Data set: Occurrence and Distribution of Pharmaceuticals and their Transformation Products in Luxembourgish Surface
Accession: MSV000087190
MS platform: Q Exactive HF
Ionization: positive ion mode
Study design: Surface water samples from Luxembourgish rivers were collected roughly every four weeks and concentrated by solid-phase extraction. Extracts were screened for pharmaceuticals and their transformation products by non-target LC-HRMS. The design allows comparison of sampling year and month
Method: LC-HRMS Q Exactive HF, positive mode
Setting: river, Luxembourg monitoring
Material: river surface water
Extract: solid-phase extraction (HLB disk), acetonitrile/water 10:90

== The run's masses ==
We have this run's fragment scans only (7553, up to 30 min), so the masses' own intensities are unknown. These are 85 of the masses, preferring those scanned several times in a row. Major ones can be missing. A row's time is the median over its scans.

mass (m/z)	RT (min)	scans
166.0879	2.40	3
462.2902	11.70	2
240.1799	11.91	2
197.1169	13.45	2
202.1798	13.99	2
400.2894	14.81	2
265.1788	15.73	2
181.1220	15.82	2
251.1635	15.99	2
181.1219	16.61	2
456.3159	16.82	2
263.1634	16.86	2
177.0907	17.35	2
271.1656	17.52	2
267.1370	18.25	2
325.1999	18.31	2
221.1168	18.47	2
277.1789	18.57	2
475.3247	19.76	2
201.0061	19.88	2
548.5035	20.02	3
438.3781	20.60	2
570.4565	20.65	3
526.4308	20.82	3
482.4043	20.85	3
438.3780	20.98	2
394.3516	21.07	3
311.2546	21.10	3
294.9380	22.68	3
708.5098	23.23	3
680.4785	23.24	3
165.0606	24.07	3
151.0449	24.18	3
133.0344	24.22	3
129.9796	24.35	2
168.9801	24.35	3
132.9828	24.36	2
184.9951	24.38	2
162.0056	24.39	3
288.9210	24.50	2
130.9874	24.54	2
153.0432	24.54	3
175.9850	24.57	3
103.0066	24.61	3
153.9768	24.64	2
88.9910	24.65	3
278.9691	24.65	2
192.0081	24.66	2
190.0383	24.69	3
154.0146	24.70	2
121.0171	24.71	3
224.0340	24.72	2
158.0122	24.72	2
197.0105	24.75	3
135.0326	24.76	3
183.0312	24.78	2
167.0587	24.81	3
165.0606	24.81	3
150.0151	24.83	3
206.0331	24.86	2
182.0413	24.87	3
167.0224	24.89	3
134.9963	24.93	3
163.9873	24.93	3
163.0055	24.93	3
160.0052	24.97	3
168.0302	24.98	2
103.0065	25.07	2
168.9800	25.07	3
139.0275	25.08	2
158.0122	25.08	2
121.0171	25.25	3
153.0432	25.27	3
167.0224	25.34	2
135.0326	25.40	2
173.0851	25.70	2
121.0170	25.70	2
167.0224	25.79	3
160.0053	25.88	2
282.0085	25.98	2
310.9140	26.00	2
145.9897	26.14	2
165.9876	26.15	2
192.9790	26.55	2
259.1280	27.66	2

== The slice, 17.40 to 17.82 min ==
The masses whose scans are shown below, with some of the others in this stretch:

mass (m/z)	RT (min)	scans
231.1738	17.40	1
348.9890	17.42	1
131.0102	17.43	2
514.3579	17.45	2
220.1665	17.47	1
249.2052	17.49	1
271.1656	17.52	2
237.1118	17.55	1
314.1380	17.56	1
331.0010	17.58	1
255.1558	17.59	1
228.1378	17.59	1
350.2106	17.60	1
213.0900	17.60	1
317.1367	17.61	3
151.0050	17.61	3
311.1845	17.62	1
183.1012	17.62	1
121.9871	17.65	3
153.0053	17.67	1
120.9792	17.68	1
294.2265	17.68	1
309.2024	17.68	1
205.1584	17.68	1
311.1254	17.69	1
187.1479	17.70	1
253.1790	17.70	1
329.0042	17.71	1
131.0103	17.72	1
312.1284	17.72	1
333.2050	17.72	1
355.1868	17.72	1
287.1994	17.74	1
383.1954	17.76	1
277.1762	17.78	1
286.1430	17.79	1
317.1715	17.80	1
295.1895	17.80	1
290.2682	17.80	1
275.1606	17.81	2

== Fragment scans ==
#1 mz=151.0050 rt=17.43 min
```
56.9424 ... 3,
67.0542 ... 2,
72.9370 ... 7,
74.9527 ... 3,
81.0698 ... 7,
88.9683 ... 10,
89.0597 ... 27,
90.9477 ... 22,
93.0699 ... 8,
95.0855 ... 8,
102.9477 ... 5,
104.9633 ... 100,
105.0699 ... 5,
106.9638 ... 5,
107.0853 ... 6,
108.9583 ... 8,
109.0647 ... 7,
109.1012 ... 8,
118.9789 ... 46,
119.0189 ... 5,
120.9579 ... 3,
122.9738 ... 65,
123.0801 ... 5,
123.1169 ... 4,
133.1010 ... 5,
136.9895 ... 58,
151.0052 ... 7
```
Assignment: Reads as inorganic or metal-containing ion. Estimated probability 0.80.

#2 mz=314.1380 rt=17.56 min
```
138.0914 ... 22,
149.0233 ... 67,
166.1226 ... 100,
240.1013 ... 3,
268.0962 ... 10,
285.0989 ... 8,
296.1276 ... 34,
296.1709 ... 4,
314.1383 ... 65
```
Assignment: Neutral formula C18H19NO4 ([M+H]+); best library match 2-[4-(Diethylamino)-2-hydroxybenzoyl]benzoic acid, SMILES CCN(CC)c1ccc(C(=O)c2ccccc2C(=O)O)c(O)c1. No standard was run, so an isomer is possible.
Peak assignments: 138.0914 C8H12NO+ | 149.0233 C8H5O3+ (*C(=O)c1ccccc1C(=O)O) | 166.1226 C10H16NO+ (*c1ccc(N(CC)CC)cc1O) | 240.1013 C15H14NO2+ | 268.0962 C16H14NO3+ | 296.1276 C18H18NO3+ | 314.1383 C18H20NO4+ precursor

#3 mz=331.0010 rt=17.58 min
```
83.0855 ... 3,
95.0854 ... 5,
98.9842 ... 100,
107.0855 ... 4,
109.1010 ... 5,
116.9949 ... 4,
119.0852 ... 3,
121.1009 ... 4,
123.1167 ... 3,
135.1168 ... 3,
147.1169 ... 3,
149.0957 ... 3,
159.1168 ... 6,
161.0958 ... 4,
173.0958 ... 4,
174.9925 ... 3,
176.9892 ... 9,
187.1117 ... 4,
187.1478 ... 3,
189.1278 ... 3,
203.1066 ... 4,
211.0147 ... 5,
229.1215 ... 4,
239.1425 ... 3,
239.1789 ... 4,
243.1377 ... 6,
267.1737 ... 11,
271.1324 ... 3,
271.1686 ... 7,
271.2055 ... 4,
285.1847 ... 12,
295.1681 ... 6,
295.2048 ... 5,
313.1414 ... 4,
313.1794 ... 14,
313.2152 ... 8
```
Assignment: Low-mass fragments fit 95.0854 C7H11+.

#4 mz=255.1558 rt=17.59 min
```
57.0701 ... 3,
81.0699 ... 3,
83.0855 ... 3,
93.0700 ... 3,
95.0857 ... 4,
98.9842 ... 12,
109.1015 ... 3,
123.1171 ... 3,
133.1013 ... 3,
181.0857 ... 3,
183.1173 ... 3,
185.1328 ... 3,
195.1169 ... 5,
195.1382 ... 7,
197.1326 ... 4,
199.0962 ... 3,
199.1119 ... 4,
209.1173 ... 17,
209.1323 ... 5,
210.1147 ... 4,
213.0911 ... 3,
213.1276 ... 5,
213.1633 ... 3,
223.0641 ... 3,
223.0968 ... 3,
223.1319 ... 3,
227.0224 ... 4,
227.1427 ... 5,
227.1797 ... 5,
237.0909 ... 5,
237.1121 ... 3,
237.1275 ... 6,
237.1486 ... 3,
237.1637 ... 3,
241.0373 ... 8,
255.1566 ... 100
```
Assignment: Low-mass fragments fit 83.0855 C6H11+, 57.0701 C4H9+.

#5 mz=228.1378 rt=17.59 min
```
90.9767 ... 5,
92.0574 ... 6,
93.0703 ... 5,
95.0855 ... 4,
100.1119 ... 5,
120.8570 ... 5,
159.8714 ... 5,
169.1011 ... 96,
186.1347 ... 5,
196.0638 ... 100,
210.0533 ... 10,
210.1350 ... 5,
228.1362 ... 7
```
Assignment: Ion formula probably C15H18NO+.

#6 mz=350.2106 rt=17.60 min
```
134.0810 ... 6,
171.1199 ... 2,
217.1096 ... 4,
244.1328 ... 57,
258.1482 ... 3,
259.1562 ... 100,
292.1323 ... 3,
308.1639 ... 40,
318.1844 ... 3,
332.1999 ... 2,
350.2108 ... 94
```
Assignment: C23H28NO2+; most likely C23H27NO2 as [M+H]+. No structure assigned. Estimated probability 0.73.
Peak assignments: 244.1328 C15H18NO2+ | 259.1562 C16H21NO2+• | 308.1639 C20H22NO2+ | 350.2108 C23H28NO2+ precursor

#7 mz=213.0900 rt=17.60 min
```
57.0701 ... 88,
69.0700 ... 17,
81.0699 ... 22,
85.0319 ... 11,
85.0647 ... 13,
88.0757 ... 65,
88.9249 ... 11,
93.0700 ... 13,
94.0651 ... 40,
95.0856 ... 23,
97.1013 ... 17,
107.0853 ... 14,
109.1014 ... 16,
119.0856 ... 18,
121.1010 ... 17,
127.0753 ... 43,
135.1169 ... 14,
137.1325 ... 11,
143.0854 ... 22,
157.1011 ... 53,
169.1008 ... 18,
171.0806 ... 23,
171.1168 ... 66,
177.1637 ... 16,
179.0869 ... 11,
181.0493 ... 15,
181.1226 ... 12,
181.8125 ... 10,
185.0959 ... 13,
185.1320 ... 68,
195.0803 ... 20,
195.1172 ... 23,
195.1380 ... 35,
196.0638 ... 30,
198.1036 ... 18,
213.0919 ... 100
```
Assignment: Ion formula probably C12H14NaO2+. Another ion of the same compound would help confirm this.

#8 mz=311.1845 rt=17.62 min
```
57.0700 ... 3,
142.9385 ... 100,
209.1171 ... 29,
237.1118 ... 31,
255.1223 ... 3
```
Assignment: Ion formula probably C17H27O5+. This scan alone may not settle the call.

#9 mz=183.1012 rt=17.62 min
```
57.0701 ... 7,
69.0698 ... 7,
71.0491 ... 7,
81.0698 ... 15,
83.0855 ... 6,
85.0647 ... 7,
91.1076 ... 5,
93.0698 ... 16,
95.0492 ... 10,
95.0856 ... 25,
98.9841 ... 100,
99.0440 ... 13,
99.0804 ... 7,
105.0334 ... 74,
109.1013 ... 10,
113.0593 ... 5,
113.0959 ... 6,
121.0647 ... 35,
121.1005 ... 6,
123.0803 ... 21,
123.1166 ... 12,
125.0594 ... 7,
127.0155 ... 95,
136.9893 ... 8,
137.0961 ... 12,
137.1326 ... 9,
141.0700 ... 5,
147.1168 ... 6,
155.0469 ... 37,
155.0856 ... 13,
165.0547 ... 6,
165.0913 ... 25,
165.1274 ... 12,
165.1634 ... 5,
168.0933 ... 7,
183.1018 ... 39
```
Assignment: C10H15O3+; most likely C10H14O3 as [M+H]+. No structure assigned. Estimated probability 0.79.
Peak assignments: 57.0701 C4H9+ | 69.0698 C5H9+ | 71.0491 C4H7O+ | 81.0698 C6H9+ | 83.0855 C6H11+ | 85.0647 C5H9O+ | 93.0698 C7H9+ | 95.0492 C6H7O+ | 95.0856 C7H11+ | 99.0440 C5H7O2+ | 99.0804 C6H11O+ | 105.0334 C7H5O+ | 109.1013 C8H13+ | 113.0593 C6H9O2+ | 113.0959 C7H13O+ | 121.0647 C8H9O+ | 121.1005 C9H13+ | 123.0803 C8H11O+ | 125.0594 C7H9O2+ | 137.0961 C9H13O+ | 165.0913 C10H13O2+ | 183.1018 C10H15O3+ precursor

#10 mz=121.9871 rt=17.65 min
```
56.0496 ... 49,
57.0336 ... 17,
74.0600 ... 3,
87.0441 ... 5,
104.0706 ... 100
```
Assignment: Reads as inorganic or metal-containing ion. This scan alone may not settle the call. Estimated probability 0.64.

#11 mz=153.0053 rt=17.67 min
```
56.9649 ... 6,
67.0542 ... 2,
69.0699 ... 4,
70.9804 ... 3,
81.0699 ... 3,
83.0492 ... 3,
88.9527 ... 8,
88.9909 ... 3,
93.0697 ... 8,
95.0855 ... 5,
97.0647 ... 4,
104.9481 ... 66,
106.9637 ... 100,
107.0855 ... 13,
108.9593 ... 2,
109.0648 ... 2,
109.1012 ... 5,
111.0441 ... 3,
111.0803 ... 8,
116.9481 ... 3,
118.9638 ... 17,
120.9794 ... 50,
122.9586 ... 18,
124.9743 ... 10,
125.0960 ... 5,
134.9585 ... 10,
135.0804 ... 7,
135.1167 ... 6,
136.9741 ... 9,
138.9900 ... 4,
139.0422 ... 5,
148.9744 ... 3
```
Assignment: Reads as inorganic or metal-containing ion. This scan alone may not settle the call. Estimated probability 0.78.

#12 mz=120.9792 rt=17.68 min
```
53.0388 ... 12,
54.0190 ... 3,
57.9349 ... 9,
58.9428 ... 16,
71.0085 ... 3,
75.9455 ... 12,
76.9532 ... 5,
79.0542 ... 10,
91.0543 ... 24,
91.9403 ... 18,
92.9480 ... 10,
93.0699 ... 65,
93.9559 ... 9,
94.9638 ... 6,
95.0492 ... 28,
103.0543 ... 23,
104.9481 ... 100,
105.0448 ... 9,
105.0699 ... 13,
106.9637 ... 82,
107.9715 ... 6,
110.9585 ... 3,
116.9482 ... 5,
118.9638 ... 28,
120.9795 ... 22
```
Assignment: Likely nickel adduct ion: NiC2H7O2+. Estimated probability 0.88.

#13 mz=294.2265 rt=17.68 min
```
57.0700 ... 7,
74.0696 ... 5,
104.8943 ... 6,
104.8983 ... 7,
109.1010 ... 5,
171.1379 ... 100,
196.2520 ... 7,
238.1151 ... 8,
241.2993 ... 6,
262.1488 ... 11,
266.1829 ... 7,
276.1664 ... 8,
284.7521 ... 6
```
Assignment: Low-mass fragments fit 109.1010 C8H13+, 57.0700 C4H9+.

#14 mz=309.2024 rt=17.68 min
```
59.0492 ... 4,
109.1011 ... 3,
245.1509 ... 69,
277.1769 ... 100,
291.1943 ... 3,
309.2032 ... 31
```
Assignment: Precursor loses CH4O to 277.1769. Ranked ion formulas (unconfirmed): C13H29N2O6+, score 0.22.

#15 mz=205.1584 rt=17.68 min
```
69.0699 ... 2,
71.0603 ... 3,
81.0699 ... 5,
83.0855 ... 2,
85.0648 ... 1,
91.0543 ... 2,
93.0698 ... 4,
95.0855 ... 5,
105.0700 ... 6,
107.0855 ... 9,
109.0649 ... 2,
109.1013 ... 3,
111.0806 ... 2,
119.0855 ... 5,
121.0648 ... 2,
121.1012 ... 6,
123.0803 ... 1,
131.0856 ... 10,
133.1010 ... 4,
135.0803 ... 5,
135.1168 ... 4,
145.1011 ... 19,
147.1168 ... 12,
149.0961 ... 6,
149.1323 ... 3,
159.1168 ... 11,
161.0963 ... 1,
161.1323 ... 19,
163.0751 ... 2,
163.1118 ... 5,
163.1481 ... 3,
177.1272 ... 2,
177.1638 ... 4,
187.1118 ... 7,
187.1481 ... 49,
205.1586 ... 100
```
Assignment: Composition C14H21O+; not identified further. Estimated probability 1.00.
Peak assignments: 69.0699 C5H9+ | 81.0699 C6H9+ | 91.0543 C7H7+ | 93.0698 C7H9+ | 95.0855 C7H11+ | 105.0700 C8H9+ | 107.0855 C8H11+ | 109.0649 C7H9O+ | 109.1013 C8H13+ | 111.0806 C7H11O+ | 119.0855 C9H11+ | 121.1012 C9H13+ | 131.0856 C10H11+ | 133.1010 C10H13+ | 135.0803 C9H11O+ | 135.1168 C10H15+ | 145.1011 C11H13+ | 147.1168 C11H15+ | 149.0961 C10H13O+ | 149.1323 C11H17+ | 159.1168 C12H15+ | 161.1323 C12H17+ | 163.1118 C11H15O+ | 163.1481 C12H19+ | 177.1272 C12H17O+ | 177.1638 C13H21+ | 187.1481 C14H19+ | 205.1586 C14H21O+ precursor

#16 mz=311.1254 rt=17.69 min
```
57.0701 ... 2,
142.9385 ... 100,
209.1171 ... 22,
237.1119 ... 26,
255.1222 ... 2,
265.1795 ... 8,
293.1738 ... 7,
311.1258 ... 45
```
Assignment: Ion formula probably C17H20NaO4+. Another ion of the same compound would help confirm this. Much of the strong signal is not assigned to this ion.

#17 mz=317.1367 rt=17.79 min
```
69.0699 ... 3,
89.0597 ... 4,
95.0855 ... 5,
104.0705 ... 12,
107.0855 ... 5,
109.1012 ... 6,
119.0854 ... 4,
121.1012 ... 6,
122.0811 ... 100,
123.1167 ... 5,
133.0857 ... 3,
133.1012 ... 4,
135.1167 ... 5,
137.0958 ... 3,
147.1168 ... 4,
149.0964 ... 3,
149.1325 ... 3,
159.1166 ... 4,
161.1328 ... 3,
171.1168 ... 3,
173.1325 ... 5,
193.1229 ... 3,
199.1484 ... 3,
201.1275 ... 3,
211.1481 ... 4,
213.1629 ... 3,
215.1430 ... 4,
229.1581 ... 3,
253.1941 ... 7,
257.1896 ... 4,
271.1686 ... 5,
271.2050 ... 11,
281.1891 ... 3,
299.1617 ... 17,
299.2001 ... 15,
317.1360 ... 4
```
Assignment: Ion formula probably C16H22NaO5+. Another ion of the same compound would help confirm this. Much of the strong signal is not assigned to this ion.

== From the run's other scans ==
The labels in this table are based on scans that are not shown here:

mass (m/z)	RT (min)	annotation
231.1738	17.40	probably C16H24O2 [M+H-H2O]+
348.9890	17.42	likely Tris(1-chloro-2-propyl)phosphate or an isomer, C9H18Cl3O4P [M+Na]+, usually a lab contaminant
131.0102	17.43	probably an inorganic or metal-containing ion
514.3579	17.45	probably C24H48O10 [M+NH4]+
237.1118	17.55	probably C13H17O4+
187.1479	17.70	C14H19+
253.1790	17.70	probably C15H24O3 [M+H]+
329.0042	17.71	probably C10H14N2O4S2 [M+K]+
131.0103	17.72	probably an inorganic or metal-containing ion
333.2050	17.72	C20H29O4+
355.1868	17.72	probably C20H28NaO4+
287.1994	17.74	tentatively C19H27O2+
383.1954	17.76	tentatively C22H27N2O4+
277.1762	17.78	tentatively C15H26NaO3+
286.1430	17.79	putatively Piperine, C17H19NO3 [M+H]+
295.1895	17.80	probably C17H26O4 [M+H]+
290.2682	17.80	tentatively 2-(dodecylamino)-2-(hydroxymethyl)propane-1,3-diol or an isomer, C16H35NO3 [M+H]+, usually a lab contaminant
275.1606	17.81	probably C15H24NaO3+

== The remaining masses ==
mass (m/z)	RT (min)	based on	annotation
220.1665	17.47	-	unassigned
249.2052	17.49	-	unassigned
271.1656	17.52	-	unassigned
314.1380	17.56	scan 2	putatively 2-[4-(Diethylamino)-2-hydroxybenzoyl]benzoic acid, C18H19NO4 [M+H]+, usually a lab contaminant
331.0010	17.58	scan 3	unassigned
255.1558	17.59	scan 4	unassigned
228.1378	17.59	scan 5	tentatively C15H18NO+
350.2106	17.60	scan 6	probably C23H27NO2 [M+H]+
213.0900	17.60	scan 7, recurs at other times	tentatively C12H14NaO2+ (perhaps background, or a peak's tail)
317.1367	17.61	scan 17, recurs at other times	tentatively C16H22NaO5+ (the spectrum may be mixed) (perhaps background, or a peak's tail)
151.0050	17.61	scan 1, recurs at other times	probably an inorganic or metal-containing ion (perhaps background, or a peak's tail)
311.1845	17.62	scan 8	tentatively C17H27O5+
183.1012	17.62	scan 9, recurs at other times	probably C10H14O3 [M+H]+ (perhaps background, or a peak's tail)
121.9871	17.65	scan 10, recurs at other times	probably an inorganic or metal-containing ion (perhaps background, or a peak's tail)
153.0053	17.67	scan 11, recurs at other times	probably an inorganic or metal-containing ion (perhaps background, or a peak's tail)
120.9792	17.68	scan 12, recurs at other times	probably a nickel adduct ion (perhaps background, or a peak's tail)
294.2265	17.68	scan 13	unassigned
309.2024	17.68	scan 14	unassigned
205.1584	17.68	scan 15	C14H21O+
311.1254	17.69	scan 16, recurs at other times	tentatively C17H20NaO4+ (the spectrum may be mixed) (perhaps background, or a peak's tail)
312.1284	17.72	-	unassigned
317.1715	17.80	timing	probably [M+Na]+ of the molecule that gives 295.1895 (C17H26O4)

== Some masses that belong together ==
- At 17.80 min, 2 masses probably come from one molecule, C17H26O4: 295.1895 [M+H]+ and 317.1715 [M+Na]+.